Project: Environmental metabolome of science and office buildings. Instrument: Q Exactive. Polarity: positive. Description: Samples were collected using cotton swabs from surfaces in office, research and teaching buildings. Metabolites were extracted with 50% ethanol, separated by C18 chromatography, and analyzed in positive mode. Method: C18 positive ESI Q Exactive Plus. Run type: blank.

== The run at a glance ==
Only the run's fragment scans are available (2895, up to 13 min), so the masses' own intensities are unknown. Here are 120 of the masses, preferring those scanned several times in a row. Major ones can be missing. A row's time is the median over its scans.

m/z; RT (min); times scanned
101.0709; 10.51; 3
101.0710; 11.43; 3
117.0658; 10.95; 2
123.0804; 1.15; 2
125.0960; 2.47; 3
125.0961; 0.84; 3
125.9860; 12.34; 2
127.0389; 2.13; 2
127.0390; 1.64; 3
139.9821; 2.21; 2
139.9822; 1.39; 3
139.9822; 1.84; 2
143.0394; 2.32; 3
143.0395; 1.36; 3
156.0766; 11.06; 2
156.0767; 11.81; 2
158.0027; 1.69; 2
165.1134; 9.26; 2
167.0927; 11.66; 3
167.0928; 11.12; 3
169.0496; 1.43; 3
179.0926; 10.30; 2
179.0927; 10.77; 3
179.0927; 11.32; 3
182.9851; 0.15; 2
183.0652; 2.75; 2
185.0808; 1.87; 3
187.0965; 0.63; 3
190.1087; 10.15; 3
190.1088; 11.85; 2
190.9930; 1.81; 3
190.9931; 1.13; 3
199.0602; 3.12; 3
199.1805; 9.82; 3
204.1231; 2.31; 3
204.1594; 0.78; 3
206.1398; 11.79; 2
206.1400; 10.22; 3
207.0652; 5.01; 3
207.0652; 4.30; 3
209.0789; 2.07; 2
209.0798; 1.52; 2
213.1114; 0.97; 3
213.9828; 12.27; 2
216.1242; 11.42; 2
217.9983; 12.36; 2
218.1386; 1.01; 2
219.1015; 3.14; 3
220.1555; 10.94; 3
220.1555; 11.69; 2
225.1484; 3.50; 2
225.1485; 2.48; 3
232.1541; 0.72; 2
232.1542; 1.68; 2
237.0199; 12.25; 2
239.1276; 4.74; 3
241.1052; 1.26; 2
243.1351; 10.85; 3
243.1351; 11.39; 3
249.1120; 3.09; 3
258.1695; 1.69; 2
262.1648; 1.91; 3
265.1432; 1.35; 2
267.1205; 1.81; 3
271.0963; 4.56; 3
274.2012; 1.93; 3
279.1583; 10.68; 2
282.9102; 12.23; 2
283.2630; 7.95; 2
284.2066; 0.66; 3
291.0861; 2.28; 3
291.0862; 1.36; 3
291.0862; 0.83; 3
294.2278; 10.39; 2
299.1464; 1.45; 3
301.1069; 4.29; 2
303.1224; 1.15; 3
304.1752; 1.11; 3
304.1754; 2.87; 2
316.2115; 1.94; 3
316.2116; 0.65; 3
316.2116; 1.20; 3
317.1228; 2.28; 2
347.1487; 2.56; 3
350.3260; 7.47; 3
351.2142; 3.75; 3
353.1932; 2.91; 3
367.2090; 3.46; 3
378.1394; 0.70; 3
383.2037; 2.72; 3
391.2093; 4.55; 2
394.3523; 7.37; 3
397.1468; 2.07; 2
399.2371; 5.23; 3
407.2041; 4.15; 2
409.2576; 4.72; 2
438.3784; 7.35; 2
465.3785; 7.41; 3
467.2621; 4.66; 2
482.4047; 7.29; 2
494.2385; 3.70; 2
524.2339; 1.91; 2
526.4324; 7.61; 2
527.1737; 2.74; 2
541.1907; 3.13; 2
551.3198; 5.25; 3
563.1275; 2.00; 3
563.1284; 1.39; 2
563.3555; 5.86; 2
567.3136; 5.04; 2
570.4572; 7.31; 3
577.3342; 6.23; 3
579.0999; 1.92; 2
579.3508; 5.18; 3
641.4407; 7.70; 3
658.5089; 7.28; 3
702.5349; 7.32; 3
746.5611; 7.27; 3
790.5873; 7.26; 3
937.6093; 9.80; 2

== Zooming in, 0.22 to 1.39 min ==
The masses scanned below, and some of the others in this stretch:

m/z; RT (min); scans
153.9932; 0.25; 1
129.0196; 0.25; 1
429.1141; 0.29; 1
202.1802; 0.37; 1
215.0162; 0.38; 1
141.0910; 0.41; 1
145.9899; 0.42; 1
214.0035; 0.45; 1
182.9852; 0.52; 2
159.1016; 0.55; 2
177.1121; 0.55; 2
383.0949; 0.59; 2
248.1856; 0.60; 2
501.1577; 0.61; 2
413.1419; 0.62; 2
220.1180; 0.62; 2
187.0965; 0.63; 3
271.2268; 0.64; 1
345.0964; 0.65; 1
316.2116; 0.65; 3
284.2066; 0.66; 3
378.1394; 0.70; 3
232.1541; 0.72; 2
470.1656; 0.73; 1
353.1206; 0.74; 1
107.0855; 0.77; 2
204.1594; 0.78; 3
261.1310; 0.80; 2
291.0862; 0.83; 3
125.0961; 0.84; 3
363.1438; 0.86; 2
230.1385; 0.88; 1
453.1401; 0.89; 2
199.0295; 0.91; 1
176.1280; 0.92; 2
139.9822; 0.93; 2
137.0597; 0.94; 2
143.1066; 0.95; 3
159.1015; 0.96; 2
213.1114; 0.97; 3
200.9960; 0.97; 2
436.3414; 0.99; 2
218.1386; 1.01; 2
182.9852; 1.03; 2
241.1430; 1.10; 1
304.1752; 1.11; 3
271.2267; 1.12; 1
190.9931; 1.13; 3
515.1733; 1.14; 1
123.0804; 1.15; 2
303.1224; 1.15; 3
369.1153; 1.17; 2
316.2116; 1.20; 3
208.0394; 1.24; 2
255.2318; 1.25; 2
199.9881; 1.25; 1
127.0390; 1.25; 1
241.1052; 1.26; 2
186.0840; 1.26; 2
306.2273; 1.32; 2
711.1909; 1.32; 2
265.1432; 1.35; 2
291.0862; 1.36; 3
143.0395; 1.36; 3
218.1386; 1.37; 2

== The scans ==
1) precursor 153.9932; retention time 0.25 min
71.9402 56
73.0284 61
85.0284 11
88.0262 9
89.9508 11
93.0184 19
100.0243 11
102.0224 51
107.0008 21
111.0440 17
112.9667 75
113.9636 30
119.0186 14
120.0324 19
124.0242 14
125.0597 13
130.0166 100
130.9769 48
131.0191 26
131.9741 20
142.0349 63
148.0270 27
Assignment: No annotation.

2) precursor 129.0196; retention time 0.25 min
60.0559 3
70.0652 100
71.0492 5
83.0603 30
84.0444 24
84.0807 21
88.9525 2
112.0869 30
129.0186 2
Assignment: Unknown.

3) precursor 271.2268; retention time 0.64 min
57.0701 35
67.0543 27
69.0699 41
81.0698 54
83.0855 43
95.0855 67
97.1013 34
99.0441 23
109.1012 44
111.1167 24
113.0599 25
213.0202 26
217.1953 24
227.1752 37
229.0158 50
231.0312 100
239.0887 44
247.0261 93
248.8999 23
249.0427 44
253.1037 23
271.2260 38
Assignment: Precursor loses 3 H2O to 217.1953. Small ions: 113.0599 C6H9O2+, 111.1167 C8H15+, 109.1012 C8H13+, 99.0441 C5H7O2+, 97.1013 C7H13+, 95.0855 C7H11+, 83.0855 C6H11+, 81.0698 C6H9+, 69.0699 C5H9+, 67.0543 C5H7+, 57.0701 C4H9+.

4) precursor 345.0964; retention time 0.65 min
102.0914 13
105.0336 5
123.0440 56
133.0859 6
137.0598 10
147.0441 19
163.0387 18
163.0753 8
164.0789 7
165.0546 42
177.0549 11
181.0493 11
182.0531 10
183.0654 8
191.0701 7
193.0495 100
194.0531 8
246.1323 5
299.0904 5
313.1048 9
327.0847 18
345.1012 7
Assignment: C18H17O7+; most likely C18H16O7 as [M+H]+. No structure assigned.
Fragment ions:
  m/z 105.0336 C7H5O+
  m/z 123.0440 C7H7O2+
  m/z 137.0598 C8H9O2+
  m/z 147.0441 C9H7O2+
  m/z 163.0387 C9H7O3+
  m/z 163.0753 C10H11O2+
  m/z 165.0546 C9H9O3+
  m/z 177.0549 C10H9O3+
  m/z 181.0493 C9H9O4+
  m/z 183.0654 C9H11O4+
  m/z 191.0701 C11H11O3+
  m/z 193.0495 C10H9O4+
  m/z 299.0904 C17H15O5+

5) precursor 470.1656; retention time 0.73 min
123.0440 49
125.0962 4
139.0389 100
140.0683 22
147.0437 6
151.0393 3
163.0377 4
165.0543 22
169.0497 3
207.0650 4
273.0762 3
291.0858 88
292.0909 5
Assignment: [M+NH4]+ of C21H24O11; a weak lead is Catechin 7-O-glucopyranoside, OCC1OC(Oc2cc(O)c3c(c2)OC(c2ccc(O)c(O)c2)C(O)C3)C(O)C(O)C1O or something close to it.
Possible structures for C21H24O11 [M+NH4]+ (probability):
  Catechin 7-O-glucopyranoside, OCC1OC(Oc2cc(O)c3c(c2)OC(c2ccc(O)c(O)c2)C(O)C3)C(O)C(O)C1O 0.38
  Catechin 3-O-glucose, OCC1OC(OC2Cc3c(O)cc(O)cc3OC2c2ccc(O)c(O)c2)C(O)C(O)C1O 0.11
  Catechin-5-O-glucoside, OCC1OC(Oc2cc(O)cc3c2CC(O)C(c2ccc(O)c(O)c2)O3)C(O)C(O)C1O 0.10
  Catechin 3'-glucoside, OCC1OC(Oc2cc(C3Oc4cc(O)cc(O)c4CC3O)ccc2O)C(O)C(O)C1O 0.04
  Catechin 4'-O-glucopyranoside, OCC1OC(Oc2ccc(C3Oc4cc(O)cc(O)c4CC3O)cc2O)C(O)C(O)C1O 0.04
  not listed 0.33
Fragment ions:
  m/z 123.0440 C7H7O2+
  m/z 139.0389 C7H7O3+
  m/z 147.0437 C9H7O2+
  m/z 165.0543 C9H9O3+
  m/z 207.0650 C11H11O4+
  m/z 291.0858 C15H15O6+

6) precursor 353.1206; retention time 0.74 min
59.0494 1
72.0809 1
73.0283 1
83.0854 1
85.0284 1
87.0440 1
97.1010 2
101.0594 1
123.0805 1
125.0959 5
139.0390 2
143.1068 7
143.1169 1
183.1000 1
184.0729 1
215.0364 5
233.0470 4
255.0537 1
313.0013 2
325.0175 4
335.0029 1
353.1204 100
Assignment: Best ion formula, uncertain: C15H22NaO8+.
Fragment ions:
  m/z 59.0494 C3H7O+
  m/z 73.0283 C3H5O2+
  m/z 83.0854 C6H11+
  m/z 85.0284 C4H5O2+
  m/z 87.0440 C4H7O2+
  m/z 97.1010 C7H13+
  m/z 101.0594 C5H9O2+
  m/z 123.0805 C8H11O+
  m/z 139.0390 C7H7O3+
  m/z 143.1068 C8H15O2+
  m/z 183.1000 C8H16NaO3+
  m/z 353.1204 C15H22NaO8+ (precursor)

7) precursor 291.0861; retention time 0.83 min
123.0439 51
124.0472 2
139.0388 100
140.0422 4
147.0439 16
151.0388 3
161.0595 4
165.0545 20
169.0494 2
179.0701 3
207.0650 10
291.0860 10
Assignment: [M+H]+, C15H14O6, Oc1cc(O)c2c(c1)OC(c1ccc(O)c(O)c1)C(O)C2, epicatechin [level 2] The isomer 3`,4,4`,5,7-Pentahydroxyflavan (Oc1cc(O)c2c(c1)OC(c1ccc(O)c(O)c1)CC2O) fits about as well.
Fragment ions:
  m/z 123.0439 C7H7O2+
  m/z 139.0388 C7H7O3+
  m/z 147.0439 C9H7O2+
  m/z 151.0388 C8H7O3+
  m/z 161.0595 C10H9O2+
  m/z 165.0545 C9H9O3+
  m/z 169.0494 C8H9O4+
  m/z 179.0701 C10H11O3+
  m/z 207.0650 C11H11O4+
  m/z 291.0860 C15H15O6+ (precursor)

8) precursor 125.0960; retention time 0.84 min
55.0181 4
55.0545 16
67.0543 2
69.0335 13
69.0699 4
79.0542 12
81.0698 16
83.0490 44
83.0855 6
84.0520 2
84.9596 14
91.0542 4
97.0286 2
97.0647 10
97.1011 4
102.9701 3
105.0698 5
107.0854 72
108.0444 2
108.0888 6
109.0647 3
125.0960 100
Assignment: Ion formula C8H13O+; adduct and structure open.
Fragment ions:
  m/z 55.0181 C3H3O+
  m/z 55.0545 C4H7+
  m/z 69.0335 C4H5O+
  m/z 69.0699 C5H9+
  m/z 79.0542 C6H7+
  m/z 81.0698 C6H9+
  m/z 83.0490 C5H7O+
  m/z 83.0855 C6H11+
  m/z 91.0542 C7H7+
  m/z 97.0647 C6H9O+
  m/z 97.1011 C7H13+
  m/z 107.0854 C8H11+

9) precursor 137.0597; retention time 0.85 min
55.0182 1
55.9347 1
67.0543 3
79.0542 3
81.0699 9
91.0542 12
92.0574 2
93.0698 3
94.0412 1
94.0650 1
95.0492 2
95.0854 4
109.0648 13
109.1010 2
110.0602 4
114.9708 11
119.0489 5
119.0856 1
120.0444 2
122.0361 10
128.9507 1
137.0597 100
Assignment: Ion formula C8H9O2+; adduct and structure open. May be an in-source fragment.
Fragment ions:
  m/z 55.0182 C3H3O+
  m/z 67.0543 C5H7+
  m/z 79.0542 C6H7+
  m/z 81.0699 C6H9+
  m/z 91.0542 C7H7+
  m/z 93.0698 C7H9+
  m/z 94.0412 C6H6O+•
  m/z 95.0492 C6H7O+
  m/z 109.0648 C7H9O+
  m/z 119.0489 C8H7O+
  m/z 122.0361 C7H6O2+•
  m/z 137.0597 C8H9O2+ (precursor)

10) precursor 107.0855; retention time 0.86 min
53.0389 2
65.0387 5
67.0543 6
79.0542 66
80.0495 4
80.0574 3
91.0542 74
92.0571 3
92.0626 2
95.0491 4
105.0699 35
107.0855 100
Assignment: Ion formula C8H11+; adduct and structure open. May be an in-source fragment.
Fragment ions:
  m/z 65.0387 C5H5+
  m/z 67.0543 C5H7+
  m/z 79.0542 C6H7+
  m/z 91.0542 C7H7+
  m/z 107.0855 C8H11+ (precursor)

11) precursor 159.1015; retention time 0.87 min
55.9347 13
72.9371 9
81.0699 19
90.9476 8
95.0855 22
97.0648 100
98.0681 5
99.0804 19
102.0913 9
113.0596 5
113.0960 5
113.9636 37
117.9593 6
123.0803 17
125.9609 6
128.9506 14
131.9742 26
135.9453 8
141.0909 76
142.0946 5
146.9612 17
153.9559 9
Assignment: C8H15O3+; most likely C8H14O3 as [M+H]+. No structure assigned.
Fragment ions:
  m/z 81.0699 C6H9+
  m/z 95.0855 C7H11+
  m/z 97.0648 C6H9O+
  m/z 99.0804 C6H11O+
  m/z 113.0596 C6H9O2+
  m/z 113.0960 C7H13O+
  m/z 123.0803 C8H11O+
  m/z 141.0909 C8H13O2+

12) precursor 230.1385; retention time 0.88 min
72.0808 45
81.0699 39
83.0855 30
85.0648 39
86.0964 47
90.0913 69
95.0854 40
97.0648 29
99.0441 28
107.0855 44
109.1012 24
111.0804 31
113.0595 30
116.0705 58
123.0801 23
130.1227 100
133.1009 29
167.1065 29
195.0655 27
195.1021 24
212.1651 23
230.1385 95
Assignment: Ion formula C11H20NO4+; adduct and structure open.
Fragment ions:
  m/z 81.0699 C6H9+
  m/z 83.0855 C6H11+
  m/z 85.0648 C5H9O+
  m/z 95.0854 C7H11+
  m/z 97.0648 C6H9O+
  m/z 99.0441 C5H7O2+
  m/z 107.0855 C8H11+
  m/z 109.1012 C8H13+
  m/z 111.0804 C7H11O+
  m/z 113.0595 C6H9O2+
  m/z 123.0801 C8H11O+
  m/z 133.1009 C10H13+
  m/z 167.1065 C10H15O2+
  m/z 195.1021 C11H15O3+
  m/z 230.1385 C11H20NO4+ (precursor)

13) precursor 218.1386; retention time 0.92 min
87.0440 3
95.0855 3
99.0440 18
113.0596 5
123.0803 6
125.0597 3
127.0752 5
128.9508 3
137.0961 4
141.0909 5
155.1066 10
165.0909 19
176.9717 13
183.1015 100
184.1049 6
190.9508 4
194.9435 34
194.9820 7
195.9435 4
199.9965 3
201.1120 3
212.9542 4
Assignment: C10H20NO4+; most likely C10H16O4 as [M+NH4]+. No structure assigned.
Fragment ions:
  m/z 99.0440 C5H7O2+
  m/z 113.0596 C6H9O2+
  m/z 123.0803 C8H11O+
  m/z 127.0752 C7H11O2+
  m/z 137.0961 C9H13O+
  m/z 141.0909 C8H13O2+
  m/z 155.1066 C9H15O2+
  m/z 165.0909 C10H13O2+
  m/z 183.1015 C10H15O3+

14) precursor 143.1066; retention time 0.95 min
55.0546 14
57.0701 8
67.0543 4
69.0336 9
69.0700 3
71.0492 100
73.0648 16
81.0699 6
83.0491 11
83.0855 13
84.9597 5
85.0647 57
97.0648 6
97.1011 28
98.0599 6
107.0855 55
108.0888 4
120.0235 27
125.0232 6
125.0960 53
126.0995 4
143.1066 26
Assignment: Ion formula C8H15O2+; adduct and structure open.
Fragment ions:
  m/z 55.0546 C4H7+
  m/z 57.0701 C4H9+
  m/z 67.0543 C5H7+
  m/z 69.0336 C4H5O+
  m/z 71.0492 C4H7O+
  m/z 73.0648 C4H9O+
  m/z 81.0699 C6H9+
  m/z 83.0491 C5H7O+
  m/z 83.0855 C6H11+
  m/z 85.0647 C5H9O+
  m/z 97.0648 C6H9O+
  m/z 97.1011 C7H13+
  m/z 107.0855 C8H11+
  m/z 143.1066 C8H15O2+ (precursor)

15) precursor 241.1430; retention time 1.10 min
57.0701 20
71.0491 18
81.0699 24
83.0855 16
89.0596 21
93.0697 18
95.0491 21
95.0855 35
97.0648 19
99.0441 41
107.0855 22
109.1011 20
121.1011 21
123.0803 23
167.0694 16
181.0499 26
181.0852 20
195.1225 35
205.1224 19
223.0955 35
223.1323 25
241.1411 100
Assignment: Ion formula C13H21O4+; adduct and structure open.
Fragment ions:
  m/z 57.0701 C4H9+
  m/z 71.0491 C4H7O+
  m/z 81.0699 C6H9+
  m/z 83.0855 C6H11+
  m/z 89.0596 C4H9O2+
  m/z 93.0697 C7H9+
  m/z 95.0491 C6H7O+
  m/z 95.0855 C7H11+
  m/z 97.0648 C6H9O+
  m/z 99.0441 C5H7O2+
  m/z 107.0855 C8H11+
  m/z 109.1011 C8H13+
  m/z 123.0803 C8H11O+
  m/z 167.0694 C9H11O3+
  m/z 181.0852 C10H13O3+
  m/z 205.1224 C13H17O2+
  m/z 223.1323 C13H19O3+
  m/z 241.1411 C13H21O4+ (precursor)

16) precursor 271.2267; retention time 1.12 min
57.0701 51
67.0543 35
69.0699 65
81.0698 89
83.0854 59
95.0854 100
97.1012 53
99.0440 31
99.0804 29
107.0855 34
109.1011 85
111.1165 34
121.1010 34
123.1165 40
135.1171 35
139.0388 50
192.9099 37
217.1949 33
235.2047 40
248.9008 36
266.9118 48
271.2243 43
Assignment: Ion formula C16H31O3+; adduct and structure open.
Fragment ions:
  m/z 57.0701 C4H9+
  m/z 67.0543 C5H7+
  m/z 69.0699 C5H9+
  m/z 81.0698 C6H9+
  m/z 83.0854 C6H11+
  m/z 95.0854 C7H11+
  m/z 97.1012 C7H13+
  m/z 99.0440 C5H7O2+
  m/z 99.0804 C6H11O+
  m/z 107.0855 C8H11+
  m/z 109.1011 C8H13+
  m/z 111.1165 C8H15+
  m/z 123.1165 C9H15+
  m/z 135.1171 C10H15+
  m/z 217.1949 C16H25+
  m/z 235.2047 C16H27O+
  m/z 271.2243 C16H31O3+ (precursor)

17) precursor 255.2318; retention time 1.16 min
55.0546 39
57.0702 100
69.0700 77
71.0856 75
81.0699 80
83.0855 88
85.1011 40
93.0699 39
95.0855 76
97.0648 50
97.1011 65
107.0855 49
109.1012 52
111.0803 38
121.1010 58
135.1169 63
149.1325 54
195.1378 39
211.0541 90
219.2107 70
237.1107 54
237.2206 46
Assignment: Ion formula C16H31O2+; adduct and structure open.
Fragment ions:
  m/z 55.0546 C4H7+
  m/z 57.0702 C4H9+
  m/z 69.0700 C5H9+
  m/z 71.0856 C5H11+
  m/z 81.0699 C6H9+
  m/z 83.0855 C6H11+
  m/z 85.1011 C6H13+
  m/z 93.0699 C7H9+
  m/z 95.0855 C7H11+
  m/z 97.0648 C6H9O+
  m/z 97.1011 C7H13+
  m/z 107.0855 C8H11+
  m/z 109.1012 C8H13+
  m/z 111.0803 C7H11O+
  m/z 135.1169 C10H15+
  m/z 219.2107 C16H27+
  m/z 237.2206 C16H29O+

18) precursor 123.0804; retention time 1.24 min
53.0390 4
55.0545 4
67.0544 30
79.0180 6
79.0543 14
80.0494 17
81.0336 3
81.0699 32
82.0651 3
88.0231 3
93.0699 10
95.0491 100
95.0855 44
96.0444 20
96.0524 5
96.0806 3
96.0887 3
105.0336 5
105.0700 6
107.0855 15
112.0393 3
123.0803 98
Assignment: Ion formula C8H11O+; adduct and structure open.
Fragment ions:
  m/z 53.0390 C4H5+
  m/z 55.0545 C4H7+
  m/z 67.0544 C5H7+
  m/z 79.0180 C5H3O+
  m/z 79.0543 C6H7+
  m/z 81.0699 C6H9+
  m/z 93.0699 C7H9+
  m/z 95.0491 C6H7O+
  m/z 95.0855 C7H11+
  m/z 105.0700 C8H9+
  m/z 123.0803 C8H11O+ (precursor)

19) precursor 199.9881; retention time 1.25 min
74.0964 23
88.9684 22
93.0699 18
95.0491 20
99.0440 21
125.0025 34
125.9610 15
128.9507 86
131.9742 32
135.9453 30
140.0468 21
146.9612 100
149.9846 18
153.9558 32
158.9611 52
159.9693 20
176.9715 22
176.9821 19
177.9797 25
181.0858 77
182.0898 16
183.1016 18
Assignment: Likely iron adduct ion: FeC5H8N2O3+.

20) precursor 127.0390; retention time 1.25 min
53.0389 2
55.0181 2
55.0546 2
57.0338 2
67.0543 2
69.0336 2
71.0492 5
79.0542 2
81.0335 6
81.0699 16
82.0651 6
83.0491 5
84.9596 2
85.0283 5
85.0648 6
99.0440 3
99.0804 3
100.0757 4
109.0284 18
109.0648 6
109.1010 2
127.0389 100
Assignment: Ion formula C6H7O3+; adduct and structure open.
Fragment ions:
  m/z 53.0389 C4H5+
  m/z 55.0181 C3H3O+
  m/z 55.0546 C4H7+
  m/z 57.0338 C3H5O+
  m/z 69.0336 C4H5O+
  m/z 71.0492 C4H7O+
  m/z 81.0335 C5H5O+
  m/z 83.0491 C5H7O+
  m/z 85.0283 C4H5O2+
  m/z 99.0440 C5H7O2+
  m/z 109.0284 C6H5O2+
  m/z 127.0389 C6H7O3+ (precursor)

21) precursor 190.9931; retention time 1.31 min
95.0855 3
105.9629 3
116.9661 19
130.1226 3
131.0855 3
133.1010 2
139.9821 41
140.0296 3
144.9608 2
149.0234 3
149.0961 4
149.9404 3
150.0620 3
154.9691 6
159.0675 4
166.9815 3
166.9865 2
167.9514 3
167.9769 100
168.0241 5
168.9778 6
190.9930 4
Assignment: Reads as inorganic or metal-containing ion.

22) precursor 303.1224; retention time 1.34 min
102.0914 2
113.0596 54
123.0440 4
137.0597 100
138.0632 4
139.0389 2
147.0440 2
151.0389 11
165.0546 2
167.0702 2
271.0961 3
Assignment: C17H19O5+; most likely C17H18O5 as [M+H]+. No structure assigned.
Fragment ions:
  m/z 113.0596 C6H9O2+
  m/z 137.0597 C8H9O2+
  m/z 151.0389 C8H7O3+

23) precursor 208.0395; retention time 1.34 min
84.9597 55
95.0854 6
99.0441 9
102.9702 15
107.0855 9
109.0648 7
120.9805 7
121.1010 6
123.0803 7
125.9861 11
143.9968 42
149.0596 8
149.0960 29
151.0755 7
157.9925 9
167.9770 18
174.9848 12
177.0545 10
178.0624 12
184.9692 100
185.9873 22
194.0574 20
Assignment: Not annotated.

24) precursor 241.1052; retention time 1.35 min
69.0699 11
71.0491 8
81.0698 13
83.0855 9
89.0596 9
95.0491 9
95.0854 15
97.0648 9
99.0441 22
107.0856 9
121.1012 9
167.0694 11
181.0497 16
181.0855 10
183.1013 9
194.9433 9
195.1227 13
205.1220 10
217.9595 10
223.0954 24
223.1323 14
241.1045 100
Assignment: Best ion formula, uncertain: C10H18NaO5+. This ion alone may not settle the call.
Fragment ions:
  m/z 69.0699 C5H9+
  m/z 71.0491 C4H7O+
  m/z 81.0698 C6H9+
  m/z 83.0855 C6H11+
  m/z 89.0596 C4H9O2+
  m/z 95.0491 C6H7O+
  m/z 95.0854 C7H11+
  m/z 97.0648 C6H9O+
  m/z 99.0441 C5H7O2+
  m/z 107.0856 C8H11+
  m/z 167.0694 C9H11O3+
  m/z 181.0855 C10H13O3+
  m/z 183.1013 C10H15O3+
  m/z 241.1045 C10H18NaO5+ (precursor)

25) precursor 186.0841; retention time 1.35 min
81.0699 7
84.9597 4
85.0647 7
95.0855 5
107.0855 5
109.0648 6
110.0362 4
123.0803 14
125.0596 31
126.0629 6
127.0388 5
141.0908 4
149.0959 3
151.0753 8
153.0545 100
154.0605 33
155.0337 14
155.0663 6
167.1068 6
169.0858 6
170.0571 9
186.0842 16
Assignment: C9H13O4+; most likely C9H12O4 as [M+H]+. No structure assigned. The selected precursor is its M+1 isotope peak.

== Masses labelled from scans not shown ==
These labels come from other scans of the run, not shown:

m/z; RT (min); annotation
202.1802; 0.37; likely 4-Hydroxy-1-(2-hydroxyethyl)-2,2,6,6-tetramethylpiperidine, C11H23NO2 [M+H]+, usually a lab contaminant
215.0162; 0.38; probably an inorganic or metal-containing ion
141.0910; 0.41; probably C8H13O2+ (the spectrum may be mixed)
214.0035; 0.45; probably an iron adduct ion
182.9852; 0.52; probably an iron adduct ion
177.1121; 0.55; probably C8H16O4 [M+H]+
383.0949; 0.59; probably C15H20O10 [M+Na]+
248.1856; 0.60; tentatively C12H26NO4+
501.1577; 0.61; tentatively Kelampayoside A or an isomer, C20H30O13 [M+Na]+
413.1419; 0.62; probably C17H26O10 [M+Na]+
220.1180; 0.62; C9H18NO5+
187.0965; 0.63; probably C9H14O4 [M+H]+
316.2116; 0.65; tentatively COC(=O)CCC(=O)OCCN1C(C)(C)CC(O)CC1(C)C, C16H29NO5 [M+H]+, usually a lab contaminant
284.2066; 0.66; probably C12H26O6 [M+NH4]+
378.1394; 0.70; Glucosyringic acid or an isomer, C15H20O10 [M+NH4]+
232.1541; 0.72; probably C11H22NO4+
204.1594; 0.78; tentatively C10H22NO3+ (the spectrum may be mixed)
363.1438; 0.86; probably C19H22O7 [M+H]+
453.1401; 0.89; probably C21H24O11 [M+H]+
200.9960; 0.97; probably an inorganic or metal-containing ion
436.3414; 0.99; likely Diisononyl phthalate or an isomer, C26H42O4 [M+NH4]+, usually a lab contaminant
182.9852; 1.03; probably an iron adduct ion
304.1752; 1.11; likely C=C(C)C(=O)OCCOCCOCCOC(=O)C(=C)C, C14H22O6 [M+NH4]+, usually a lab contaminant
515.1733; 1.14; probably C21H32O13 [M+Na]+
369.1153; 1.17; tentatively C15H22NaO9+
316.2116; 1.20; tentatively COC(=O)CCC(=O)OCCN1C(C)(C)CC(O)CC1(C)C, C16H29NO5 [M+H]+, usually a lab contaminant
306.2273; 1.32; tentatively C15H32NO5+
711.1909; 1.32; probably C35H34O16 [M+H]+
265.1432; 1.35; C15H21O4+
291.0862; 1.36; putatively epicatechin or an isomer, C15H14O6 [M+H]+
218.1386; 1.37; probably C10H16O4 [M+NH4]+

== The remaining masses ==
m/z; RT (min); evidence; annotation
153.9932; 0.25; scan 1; unlabelled
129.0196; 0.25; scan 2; unlabelled
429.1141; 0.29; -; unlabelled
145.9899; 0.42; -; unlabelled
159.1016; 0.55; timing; probably [M+H-H2O]+ of the molecule that gives 177.1121 (C8H16O4)
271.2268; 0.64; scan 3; unlabelled
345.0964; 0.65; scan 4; probably C18H16O7 [M+H]+
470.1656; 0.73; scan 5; tentatively Catechin 7-O-glucopyranoside or an isomer, C21H24O11 [M+NH4]+
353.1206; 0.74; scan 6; tentatively C15H22NaO8+
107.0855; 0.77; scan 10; C8H11+
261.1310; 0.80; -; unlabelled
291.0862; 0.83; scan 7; putatively epicatechin or an isomer, C15H14O6 [M+H]+
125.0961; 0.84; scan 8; C8H13O+
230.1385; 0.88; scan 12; C11H20NO4+
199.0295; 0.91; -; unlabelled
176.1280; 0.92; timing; probably [M+NH4]+ of the molecule that gives 159.1015 (C8H14O3)
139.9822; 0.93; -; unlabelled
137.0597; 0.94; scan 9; C8H9O2+
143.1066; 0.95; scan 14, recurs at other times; C8H15O2+ (perhaps background, or a peak's tail)
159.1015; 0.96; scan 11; probably C8H14O3 [M+H]+
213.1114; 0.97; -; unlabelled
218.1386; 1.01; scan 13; probably C10H16O4 [M+NH4]+
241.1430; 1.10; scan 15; C13H21O4+
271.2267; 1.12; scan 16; C16H31O3+
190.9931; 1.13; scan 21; probably an inorganic or metal-containing ion
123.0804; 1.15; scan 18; C8H11O+
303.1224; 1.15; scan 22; probably C17H18O5 [M+H]+
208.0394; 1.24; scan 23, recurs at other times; unlabelled (perhaps background, or a peak's tail)
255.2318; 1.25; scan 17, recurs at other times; C16H31O2+ (perhaps background, or a peak's tail)
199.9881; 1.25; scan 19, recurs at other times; probably an iron adduct ion (perhaps background, or a peak's tail)
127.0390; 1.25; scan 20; C6H7O3+
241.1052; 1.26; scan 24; tentatively C10H18NaO5+
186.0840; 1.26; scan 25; perhaps an isotope peak of C9H13O4+
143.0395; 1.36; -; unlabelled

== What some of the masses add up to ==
- At 0.55 min, 2 masses probably come from one molecule, C8H16O4: 177.1121 [M+H]+ and 159.1016 [M+H-H2O]+.
- At 0.96 min, 2 masses probably come from one molecule, C8H14O3: 159.1015 [M+H]+ and 176.1280 [M+NH4]+.